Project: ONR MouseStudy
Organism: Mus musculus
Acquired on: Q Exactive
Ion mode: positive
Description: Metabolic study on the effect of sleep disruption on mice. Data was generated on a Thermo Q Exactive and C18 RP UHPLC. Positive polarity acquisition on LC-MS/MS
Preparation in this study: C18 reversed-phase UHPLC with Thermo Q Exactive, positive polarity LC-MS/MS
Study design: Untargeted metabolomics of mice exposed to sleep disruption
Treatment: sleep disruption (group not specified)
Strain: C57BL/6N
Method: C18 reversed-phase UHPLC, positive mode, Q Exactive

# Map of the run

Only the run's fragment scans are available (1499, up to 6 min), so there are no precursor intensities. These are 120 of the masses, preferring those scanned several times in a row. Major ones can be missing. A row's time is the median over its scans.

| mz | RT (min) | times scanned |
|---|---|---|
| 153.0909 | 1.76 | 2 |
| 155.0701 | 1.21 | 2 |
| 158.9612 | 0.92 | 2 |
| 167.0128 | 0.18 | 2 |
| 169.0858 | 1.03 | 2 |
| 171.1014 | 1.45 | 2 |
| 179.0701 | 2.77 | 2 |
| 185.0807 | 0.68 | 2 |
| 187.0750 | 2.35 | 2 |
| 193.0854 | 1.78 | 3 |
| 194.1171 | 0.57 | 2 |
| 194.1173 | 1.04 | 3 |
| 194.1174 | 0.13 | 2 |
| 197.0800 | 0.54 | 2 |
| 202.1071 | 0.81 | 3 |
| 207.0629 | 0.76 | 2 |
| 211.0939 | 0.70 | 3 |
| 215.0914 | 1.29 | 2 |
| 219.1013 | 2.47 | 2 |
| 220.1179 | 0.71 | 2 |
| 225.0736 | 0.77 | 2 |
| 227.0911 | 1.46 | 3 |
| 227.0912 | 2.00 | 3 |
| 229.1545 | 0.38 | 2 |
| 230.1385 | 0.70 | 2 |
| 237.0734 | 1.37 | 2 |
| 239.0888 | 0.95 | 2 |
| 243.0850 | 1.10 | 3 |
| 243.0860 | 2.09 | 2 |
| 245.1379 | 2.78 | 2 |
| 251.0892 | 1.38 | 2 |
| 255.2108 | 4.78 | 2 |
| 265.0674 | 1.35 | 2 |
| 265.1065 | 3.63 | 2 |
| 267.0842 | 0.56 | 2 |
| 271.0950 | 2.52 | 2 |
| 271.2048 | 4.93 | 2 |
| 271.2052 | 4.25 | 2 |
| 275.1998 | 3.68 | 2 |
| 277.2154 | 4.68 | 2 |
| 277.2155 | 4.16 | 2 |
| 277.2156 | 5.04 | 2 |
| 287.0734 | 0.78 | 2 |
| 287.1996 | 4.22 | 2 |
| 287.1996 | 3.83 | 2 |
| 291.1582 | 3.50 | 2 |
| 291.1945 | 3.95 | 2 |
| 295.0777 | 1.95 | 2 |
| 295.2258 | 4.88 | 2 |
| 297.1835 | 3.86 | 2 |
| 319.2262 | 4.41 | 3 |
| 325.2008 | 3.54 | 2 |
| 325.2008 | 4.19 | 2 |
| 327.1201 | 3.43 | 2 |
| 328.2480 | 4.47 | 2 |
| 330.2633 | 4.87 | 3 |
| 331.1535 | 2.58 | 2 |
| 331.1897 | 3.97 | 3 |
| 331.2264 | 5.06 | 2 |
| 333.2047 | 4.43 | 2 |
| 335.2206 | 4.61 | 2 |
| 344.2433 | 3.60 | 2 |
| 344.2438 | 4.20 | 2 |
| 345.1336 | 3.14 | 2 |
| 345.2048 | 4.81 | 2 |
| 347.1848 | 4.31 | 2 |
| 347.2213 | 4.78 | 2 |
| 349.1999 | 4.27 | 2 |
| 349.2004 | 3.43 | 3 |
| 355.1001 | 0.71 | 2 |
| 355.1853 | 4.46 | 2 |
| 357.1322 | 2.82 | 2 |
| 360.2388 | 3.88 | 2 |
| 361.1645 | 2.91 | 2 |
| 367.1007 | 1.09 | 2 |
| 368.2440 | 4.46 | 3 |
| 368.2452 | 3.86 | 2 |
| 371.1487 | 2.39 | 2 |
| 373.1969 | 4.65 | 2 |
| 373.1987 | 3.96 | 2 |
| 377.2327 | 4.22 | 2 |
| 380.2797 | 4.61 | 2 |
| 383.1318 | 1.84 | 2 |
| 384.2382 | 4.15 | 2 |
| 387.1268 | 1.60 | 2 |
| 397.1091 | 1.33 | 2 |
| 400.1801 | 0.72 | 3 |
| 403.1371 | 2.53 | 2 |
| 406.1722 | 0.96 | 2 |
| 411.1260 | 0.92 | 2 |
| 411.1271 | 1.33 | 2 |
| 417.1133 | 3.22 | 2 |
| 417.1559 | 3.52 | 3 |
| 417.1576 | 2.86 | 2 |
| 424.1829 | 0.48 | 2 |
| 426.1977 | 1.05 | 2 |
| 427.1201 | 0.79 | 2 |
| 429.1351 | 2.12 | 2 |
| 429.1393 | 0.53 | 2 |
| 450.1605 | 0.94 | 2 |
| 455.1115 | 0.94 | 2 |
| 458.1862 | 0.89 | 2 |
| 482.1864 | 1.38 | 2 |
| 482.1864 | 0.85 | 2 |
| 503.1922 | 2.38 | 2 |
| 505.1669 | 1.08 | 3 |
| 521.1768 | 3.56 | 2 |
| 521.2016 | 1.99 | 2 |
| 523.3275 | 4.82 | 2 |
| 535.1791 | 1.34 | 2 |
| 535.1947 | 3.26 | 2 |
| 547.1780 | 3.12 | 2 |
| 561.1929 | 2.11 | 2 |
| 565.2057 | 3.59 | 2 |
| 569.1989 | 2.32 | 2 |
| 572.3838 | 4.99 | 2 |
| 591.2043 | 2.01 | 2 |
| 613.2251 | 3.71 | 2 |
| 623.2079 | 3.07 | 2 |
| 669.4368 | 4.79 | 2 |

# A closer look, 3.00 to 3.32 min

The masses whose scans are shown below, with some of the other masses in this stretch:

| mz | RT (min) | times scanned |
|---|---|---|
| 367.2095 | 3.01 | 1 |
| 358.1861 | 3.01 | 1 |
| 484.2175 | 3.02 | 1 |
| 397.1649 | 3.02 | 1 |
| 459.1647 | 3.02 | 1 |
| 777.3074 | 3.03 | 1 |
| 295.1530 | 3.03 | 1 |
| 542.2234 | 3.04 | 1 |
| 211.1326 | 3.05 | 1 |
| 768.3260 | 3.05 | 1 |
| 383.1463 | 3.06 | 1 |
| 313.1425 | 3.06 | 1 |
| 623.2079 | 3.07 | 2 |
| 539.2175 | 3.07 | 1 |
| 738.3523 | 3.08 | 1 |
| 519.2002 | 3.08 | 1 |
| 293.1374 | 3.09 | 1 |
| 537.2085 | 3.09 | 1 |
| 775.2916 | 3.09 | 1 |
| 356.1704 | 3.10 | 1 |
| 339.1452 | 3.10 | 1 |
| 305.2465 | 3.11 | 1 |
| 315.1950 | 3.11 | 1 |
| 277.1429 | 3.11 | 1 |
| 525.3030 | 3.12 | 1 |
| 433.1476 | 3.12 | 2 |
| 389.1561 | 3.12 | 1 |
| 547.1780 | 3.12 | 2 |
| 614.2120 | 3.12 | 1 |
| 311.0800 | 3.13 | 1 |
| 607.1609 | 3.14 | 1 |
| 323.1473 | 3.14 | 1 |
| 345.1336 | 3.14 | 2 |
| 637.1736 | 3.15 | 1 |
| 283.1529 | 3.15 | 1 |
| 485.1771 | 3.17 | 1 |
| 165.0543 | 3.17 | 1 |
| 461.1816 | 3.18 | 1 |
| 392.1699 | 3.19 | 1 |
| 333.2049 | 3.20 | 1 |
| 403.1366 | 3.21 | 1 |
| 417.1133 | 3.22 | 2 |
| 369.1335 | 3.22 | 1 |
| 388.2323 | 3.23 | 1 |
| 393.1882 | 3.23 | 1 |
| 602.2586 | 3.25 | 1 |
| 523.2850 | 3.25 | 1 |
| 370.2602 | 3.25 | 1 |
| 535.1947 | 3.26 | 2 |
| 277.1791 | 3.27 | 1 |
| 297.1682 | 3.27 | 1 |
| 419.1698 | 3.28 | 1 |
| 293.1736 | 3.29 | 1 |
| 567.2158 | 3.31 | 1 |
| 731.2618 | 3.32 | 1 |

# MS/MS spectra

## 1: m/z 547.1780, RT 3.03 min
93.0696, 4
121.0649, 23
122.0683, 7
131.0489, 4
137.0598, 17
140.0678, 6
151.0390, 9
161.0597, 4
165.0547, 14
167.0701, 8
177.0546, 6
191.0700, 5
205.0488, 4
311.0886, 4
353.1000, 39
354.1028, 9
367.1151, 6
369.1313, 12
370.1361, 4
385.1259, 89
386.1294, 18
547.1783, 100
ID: Likely formula C25H32O12 ([M+Na]+, ion C25H32NaO12+). Estimated probability 0.90. Likely class: Prenol lipids.
Possible structures for C25H32O12 [M+Na]+ (probability): Ligstroside, CC=C1C(OC2OC(CO)C(O)C(O)C2O)OC=C(C(=O)OC)C1CC(=O)OCCc1ccc(O)cc1 (0.50); CC=C1C(OC2OC(CO)C(O)C(O)C2O)OC=C(C(=O)OC)C1CC(=O)Oc1ccccc1CCO (0.04); something else (0.46)

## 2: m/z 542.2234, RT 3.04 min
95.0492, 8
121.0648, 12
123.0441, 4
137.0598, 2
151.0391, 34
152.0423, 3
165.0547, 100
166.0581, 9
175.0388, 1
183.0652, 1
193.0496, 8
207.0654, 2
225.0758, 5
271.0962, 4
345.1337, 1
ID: Elutes with scan 1, and together they fit one molecule, C25H32O12, as [M+Na]+ there and [M+NH4]+ here. [M+NH4]+ of C25H32O12; a weak lead is Ligstroside, CC=C1C(OC2OC(CO)C(O)C(O)C2O)OC=C(C(=O)OC)C1CC(=O)OCCc1ccc(O)cc1 or something close to it. Estimated probability 0.52. Likely class: Prenol lipids.
Possible structures for C25H32O12 [M+NH4]+ (probability): Ligstroside, CC=C1C(OC2OC(CO)C(O)C(O)C2O)OC=C(C(=O)OC)C1CC(=O)OCCc1ccc(O)cc1 (0.24); CC=C1C(OC2OC(CO)C(O)C(O)C2O)OC=C(C(=O)OC)C1CC(=O)Oc1ccc(CCO)cc1 (0.09); something else (0.67)

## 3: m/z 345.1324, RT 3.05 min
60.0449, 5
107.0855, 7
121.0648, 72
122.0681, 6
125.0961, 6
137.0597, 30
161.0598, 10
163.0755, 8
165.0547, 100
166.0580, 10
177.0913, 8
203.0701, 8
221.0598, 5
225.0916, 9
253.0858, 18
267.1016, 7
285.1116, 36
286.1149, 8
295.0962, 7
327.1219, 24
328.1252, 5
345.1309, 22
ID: Assigned product ions: 327.1219 C19H19O5+, 285.1116 C17H17O4+, 253.0858 C16H13O3+, 225.0916 C15H13O2+, 165.0547 C9H9O3+, 161.0598 C10H9O2+. Composition C19H21O6+; not identified further. Estimated probability 1.00.

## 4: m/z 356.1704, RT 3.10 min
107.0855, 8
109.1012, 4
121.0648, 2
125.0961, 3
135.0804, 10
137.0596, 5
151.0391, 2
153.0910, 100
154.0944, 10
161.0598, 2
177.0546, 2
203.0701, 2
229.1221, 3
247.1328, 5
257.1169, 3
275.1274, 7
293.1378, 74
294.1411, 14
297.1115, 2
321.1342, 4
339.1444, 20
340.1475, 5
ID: Fragments: 293.1378 C16H21O5+, 153.0910 C9H13O2+. Likely formula C17H22O7 ([M+NH4]+, ion C17H26NO7+). Estimated probability 0.98.

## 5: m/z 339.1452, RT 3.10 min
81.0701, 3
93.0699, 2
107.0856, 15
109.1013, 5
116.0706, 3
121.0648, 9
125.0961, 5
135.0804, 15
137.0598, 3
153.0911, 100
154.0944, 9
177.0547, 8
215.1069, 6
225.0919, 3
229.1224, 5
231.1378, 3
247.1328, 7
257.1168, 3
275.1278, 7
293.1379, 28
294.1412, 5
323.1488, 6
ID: Likely formula C17H22O7 ([M+H]+, ion C17H23O7+). Estimated probability 0.88.

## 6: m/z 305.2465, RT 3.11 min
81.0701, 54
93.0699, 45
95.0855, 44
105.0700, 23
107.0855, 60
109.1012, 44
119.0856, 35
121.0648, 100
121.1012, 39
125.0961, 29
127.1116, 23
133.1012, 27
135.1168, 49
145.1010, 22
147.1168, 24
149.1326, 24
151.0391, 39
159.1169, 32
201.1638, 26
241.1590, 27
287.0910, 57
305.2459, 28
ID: Composition C20H33O2+; not identified further. Estimated probability 1.00.

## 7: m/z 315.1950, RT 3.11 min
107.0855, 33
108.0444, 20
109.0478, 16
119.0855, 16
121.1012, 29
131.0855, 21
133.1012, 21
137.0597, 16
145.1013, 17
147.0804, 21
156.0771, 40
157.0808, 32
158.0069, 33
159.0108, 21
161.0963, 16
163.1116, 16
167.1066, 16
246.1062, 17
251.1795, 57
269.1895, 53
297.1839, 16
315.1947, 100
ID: Assigned product ions: 269.1895 C19H25O+, 251.1795 C19H23+, 147.0804 C10H11O+, 133.1012 C10H13+, 121.1012 C9H13+, 107.0855 C8H11+. Composition C20H27O3+; not identified further. Estimated probability 1.00.

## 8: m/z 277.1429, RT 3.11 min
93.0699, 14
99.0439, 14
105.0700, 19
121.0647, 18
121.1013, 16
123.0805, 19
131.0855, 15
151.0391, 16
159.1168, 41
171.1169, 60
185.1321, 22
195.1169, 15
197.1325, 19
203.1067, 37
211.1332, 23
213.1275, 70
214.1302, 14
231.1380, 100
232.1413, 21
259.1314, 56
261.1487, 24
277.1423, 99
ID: Composition C16H21O4+; not identified further. Estimated probability 1.00.

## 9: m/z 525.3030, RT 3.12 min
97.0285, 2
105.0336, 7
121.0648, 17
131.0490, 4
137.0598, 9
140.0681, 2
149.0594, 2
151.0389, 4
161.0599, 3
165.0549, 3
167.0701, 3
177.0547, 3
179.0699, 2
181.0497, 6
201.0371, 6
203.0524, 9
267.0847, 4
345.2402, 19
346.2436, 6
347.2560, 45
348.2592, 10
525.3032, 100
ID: Assigned ions: 347.2560 C20H36NaO3+, 345.2402 C20H34NaO3+, 203.0524 C6H12NaO6+, 105.0336 C7H5O+. Likely formula C26H46O9 ([M+Na]+, ion C26H46NaO9+). Estimated probability 0.95.

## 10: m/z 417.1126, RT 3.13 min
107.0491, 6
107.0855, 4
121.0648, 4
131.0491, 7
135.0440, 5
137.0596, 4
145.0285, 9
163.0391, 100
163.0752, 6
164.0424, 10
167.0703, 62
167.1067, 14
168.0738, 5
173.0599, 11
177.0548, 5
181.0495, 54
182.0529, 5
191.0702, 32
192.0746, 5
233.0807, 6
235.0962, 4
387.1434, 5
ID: Tentative formulas, best first: C16H21N2O11+ 0.65. The first would be C16H20N2O11 as [M+H]+. Assuming C16H21N2O11+: assigned product ions: 191.0702 C11H11O3+, 181.0495 C9H9O4+, 173.0599 C11H9O2+, 167.1067 C10H15O2+, 167.0703 C9H11O3+, 163.0391 C9H7O3+.

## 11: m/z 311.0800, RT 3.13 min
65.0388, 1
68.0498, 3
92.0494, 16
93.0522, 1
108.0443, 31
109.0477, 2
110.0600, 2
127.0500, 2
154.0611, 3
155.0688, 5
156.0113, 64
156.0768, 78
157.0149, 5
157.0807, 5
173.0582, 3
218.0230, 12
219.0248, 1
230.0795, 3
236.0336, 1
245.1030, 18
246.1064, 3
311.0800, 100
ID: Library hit: Sulfadimethoxine; C12H14N4O4S; [M+H]+; c1(OC)nc(NS(=O)(=O)c2ccc(N)cc2)cc(OC)n1. Could also be Sulfadoxine (COc1ncnc(NS(=O)(=O)c2ccc(N)cc2)c1OC).

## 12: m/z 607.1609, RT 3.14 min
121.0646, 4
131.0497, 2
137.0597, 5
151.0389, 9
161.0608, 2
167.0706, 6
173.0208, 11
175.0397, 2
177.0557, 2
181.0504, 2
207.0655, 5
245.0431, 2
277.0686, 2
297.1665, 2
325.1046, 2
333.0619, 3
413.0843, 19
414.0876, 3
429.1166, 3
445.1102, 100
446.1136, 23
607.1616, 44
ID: Assigned product ions: 445.1102 C20H22NaO10+, 413.0843 C19H18NaO9+. Likely formula C26H32O15 ([M+Na]+, ion C26H32NaO15+). Estimated probability 0.99.
Possible structures for C26H32O15 [M+Na]+ (probability): COC(=O)C1=COC(OC2OC(CO)C(O)C(O)C2O)C2C(CO)C(O)C(OC(=O)C=Cc3ccc(O)c(O)c3)C12 (0.06); COC(=O)C1=COC(OC2OC(OC)C(O)C(O)C2O)C2C(CO)C(O)C(OC(=O)C=Cc3ccc(O)c(O)c3)C12 (0.05); something else (0.89)

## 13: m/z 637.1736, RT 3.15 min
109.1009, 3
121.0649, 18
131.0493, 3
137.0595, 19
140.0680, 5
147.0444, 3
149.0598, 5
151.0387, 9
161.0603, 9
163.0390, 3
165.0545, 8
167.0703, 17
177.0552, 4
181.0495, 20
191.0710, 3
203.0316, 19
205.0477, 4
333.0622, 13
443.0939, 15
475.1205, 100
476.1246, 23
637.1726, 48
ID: Assigned ions: 475.1205 C21H24NaO11+, 443.0939 C20H20NaO10+, 203.0316 C9H8NaO4+, 181.0495 C9H9O4+, 167.0703 C9H11O3+, 151.0387 C8H7O3+. Likely formula C27H34O16 ([M+Na]+, ion C27H34NaO16+). Estimated probability 0.95.

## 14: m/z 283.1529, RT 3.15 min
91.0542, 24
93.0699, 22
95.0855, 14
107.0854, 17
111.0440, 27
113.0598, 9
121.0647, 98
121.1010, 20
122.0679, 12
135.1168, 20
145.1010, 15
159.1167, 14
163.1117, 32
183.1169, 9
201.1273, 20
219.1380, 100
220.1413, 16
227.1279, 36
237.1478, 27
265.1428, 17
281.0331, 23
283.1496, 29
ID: Assigned ions: 237.1478 C14H21O3+, 227.1279 C12H19O4+, 219.1380 C14H19O2+, 163.1117 C11H15O+, 111.0440 C6H7O2+, 91.0542 C7H7+. Composition C15H23O5+; not identified further. Estimated probability 0.99.

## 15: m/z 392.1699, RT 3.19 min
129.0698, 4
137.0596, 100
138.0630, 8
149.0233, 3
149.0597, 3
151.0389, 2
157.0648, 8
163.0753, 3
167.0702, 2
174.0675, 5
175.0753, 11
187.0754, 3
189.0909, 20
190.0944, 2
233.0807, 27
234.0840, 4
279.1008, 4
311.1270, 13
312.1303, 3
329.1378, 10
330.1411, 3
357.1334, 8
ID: Fragments: 233.0807 C13H13O4+, 189.0909 C12H13O2+. Putatively Nortrachelogenin (C20H22O7, [M+NH4]+): COc1cc(CC2COC(=O)C2(O)Cc2ccc(O)c(OC)c2)ccc1O

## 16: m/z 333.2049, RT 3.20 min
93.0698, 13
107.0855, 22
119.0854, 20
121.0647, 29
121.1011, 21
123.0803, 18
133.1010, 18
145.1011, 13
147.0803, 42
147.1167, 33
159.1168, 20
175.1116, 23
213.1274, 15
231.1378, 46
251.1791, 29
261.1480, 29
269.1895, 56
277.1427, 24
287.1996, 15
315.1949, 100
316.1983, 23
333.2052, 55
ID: Composition C20H29O4+; not identified further. Estimated probability 0.99.

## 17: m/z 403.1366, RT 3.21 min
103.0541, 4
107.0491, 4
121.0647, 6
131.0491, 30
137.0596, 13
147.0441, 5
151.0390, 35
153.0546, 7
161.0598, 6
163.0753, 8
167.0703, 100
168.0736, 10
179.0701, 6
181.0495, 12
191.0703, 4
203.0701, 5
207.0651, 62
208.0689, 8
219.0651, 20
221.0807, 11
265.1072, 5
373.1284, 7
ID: Composition C21H23O8+; not identified further. Estimated probability 1.00.

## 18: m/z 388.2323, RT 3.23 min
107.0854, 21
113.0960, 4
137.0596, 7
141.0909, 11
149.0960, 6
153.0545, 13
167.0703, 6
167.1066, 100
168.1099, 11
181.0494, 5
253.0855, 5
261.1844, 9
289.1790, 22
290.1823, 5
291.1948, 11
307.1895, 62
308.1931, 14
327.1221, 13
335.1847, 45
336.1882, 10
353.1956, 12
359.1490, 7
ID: Likely formula C19H30O7 ([M+NH4]+, ion C19H34NO7+). Estimated probability 0.98.

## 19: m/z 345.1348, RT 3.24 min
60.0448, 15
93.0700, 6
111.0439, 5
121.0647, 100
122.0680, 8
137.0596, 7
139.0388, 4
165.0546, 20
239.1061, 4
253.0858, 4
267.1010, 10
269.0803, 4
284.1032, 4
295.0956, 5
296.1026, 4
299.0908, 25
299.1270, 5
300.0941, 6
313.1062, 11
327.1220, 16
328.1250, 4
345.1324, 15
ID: Likely formula C19H20O6 ([M+H]+, ion C19H21O6+). Estimated probability 0.82.

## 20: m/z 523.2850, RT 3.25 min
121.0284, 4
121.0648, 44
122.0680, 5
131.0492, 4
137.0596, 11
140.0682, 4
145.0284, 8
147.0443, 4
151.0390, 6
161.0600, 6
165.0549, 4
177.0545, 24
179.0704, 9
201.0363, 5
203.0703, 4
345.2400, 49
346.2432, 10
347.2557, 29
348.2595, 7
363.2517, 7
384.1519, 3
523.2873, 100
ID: Not annotated.

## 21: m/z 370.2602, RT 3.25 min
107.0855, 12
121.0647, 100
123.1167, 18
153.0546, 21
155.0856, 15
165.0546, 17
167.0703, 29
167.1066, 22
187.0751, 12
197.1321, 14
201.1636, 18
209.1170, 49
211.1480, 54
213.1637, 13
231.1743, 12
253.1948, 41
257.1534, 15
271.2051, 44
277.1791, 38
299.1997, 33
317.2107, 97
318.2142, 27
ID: Likely formula C20H32O5 ([M+NH4]+, ion C20H36NO5+). Estimated probability 0.95.

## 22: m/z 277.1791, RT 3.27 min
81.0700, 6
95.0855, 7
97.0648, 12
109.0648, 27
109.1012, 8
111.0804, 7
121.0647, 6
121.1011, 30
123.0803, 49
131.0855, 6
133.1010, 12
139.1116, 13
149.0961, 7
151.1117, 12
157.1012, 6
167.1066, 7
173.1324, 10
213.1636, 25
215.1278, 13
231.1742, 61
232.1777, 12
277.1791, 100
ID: Composition C17H25O3+; not identified further. Estimated probability 1.00.

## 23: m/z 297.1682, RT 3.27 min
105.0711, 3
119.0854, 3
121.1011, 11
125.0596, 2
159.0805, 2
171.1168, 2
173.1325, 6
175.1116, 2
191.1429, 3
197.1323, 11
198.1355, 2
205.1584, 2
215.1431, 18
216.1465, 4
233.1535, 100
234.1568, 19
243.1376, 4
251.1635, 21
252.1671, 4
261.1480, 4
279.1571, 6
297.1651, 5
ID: Likely formula C16H24O5 ([M+H]+, ion C16H25O5+). Estimated probability 0.92.

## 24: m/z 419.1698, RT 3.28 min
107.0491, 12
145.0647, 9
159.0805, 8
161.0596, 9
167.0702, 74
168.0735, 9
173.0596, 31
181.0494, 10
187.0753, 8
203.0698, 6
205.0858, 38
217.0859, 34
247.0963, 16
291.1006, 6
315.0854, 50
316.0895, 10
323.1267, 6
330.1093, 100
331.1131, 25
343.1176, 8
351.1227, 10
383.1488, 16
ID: Level 3: C22H26O8 | [M+H]+ | syringaresinol or isomer | COc1cc(C2OCC3C(c4cc(OC)c(O)c(OC)c4)OCC23)cc(OC)c1O

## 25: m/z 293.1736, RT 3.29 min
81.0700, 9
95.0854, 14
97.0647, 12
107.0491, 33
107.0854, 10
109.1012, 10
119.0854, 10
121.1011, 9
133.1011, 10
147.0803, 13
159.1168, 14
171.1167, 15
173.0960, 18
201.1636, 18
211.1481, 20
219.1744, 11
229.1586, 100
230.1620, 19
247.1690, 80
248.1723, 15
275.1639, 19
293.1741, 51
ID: Assigned ions: 247.1690 C16H23O2+, 229.1586 C16H21O+, 211.1481 C16H19+, 107.0491 C7H7O+. Likely formula C17H24O4 ([M+H]+, ion C17H25O4+). Estimated probability 0.95.
Possible structures for C17H24O4 [M+H]+ (probability): Aquilarabietic acid K, CC1(C(=O)O)CCCC2(C)C3CCC(=O)CC3C(=O)CC12 (0.40); CC1(C(=O)O)CCCC2(C)C1CCC13OC1C(=O)CCC23 (0.06); CC1(C(=O)O)CCCC2(C)C1CCC1=CC(=O)CCC12O (0.05); something else (0.49)

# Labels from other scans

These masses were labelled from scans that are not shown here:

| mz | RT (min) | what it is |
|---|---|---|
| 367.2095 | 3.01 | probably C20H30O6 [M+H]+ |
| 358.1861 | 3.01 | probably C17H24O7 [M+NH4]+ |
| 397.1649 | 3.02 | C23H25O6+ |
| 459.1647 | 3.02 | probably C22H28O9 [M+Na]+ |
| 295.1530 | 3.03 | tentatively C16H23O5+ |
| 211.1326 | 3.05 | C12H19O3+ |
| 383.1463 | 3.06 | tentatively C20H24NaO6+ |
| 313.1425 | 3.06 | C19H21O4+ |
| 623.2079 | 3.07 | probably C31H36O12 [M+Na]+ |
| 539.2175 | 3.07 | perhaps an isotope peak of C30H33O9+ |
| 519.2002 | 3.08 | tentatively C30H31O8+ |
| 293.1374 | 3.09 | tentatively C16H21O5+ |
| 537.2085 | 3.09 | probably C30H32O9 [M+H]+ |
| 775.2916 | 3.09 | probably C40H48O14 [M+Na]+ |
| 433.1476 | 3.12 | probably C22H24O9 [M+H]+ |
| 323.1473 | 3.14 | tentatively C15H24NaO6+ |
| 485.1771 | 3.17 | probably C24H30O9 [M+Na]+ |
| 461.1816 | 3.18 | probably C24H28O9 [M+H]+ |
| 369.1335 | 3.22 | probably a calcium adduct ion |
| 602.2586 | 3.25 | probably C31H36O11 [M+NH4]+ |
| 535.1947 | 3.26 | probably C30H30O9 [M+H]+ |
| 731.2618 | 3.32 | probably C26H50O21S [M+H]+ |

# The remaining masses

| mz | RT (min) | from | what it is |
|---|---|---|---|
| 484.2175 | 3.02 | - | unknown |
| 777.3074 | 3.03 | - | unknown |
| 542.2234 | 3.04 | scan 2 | tentatively Ligstroside or an isomer, C25H32O12 [M+NH4]+ |
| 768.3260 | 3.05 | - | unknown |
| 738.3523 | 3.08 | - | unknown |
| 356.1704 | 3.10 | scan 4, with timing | probably [M+NH4]+ of the molecule that gives 339.1452 (C17H22O7) |
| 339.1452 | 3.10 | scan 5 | probably C17H22O7 [M+H]+ |
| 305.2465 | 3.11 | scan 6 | C20H33O2+ |
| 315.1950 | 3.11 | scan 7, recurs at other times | C20H27O3+ (perhaps background, or a peak's tail) |
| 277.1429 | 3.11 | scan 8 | C16H21O4+ |
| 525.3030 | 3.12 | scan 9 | probably C26H46O9 [M+Na]+ |
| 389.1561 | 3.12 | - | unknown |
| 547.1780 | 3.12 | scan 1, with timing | probably [M+Na]+ of the molecule that gives 542.2234 (tentatively Ligstroside or an isomer) |
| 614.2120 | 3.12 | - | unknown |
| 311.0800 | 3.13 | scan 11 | putatively Sulfadimethoxine or an isomer, C12H14N4O4S [M+H]+, often an added standard |
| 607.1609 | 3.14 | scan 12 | probably C26H32O15 [M+Na]+ |
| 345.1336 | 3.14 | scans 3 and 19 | probably C19H20O6 [M+H]+ |
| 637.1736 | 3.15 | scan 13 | probably C27H34O16 [M+Na]+ |
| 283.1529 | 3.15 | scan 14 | C15H23O5+ |
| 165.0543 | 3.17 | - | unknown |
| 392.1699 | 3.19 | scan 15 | putatively Nortrachelogenin, C20H22O7 [M+NH4]+ |
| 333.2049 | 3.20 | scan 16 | C20H29O4+ |
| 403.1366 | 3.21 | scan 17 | C21H23O8+ |
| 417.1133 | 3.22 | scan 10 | unknown |
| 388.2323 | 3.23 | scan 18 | probably C19H30O7 [M+NH4]+ |
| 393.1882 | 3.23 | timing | probably [M+Na]+ of the molecule that gives 388.2323 (C19H30O7) |
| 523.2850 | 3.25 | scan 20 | unknown |
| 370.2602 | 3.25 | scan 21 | probably C20H32O5 [M+NH4]+ |
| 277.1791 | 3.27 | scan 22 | C17H25O3+ |
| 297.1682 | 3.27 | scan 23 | probably C16H24O5 [M+H]+ |
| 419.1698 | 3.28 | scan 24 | tentatively syringaresinol or an isomer, C22H26O8 [M+H]+ |
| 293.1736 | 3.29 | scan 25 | probably C17H24O4 [M+H]+ |
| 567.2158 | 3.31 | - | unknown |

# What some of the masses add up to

- At 3.04 min, 2 masses probably come from one molecule, tentatively Ligstroside or an isomer (C25H32O12): 542.2234 [M+NH4]+ and 547.1780 [M+Na]+.
- At 3.10 min, 2 masses probably come from one molecule, C17H22O7: 339.1452 [M+H]+ and 356.1704 [M+NH4]+.
- At 3.23 min, 2 masses probably come from one molecule, C19H30O7: 388.2323 [M+NH4]+ and 393.1882 [M+Na]+.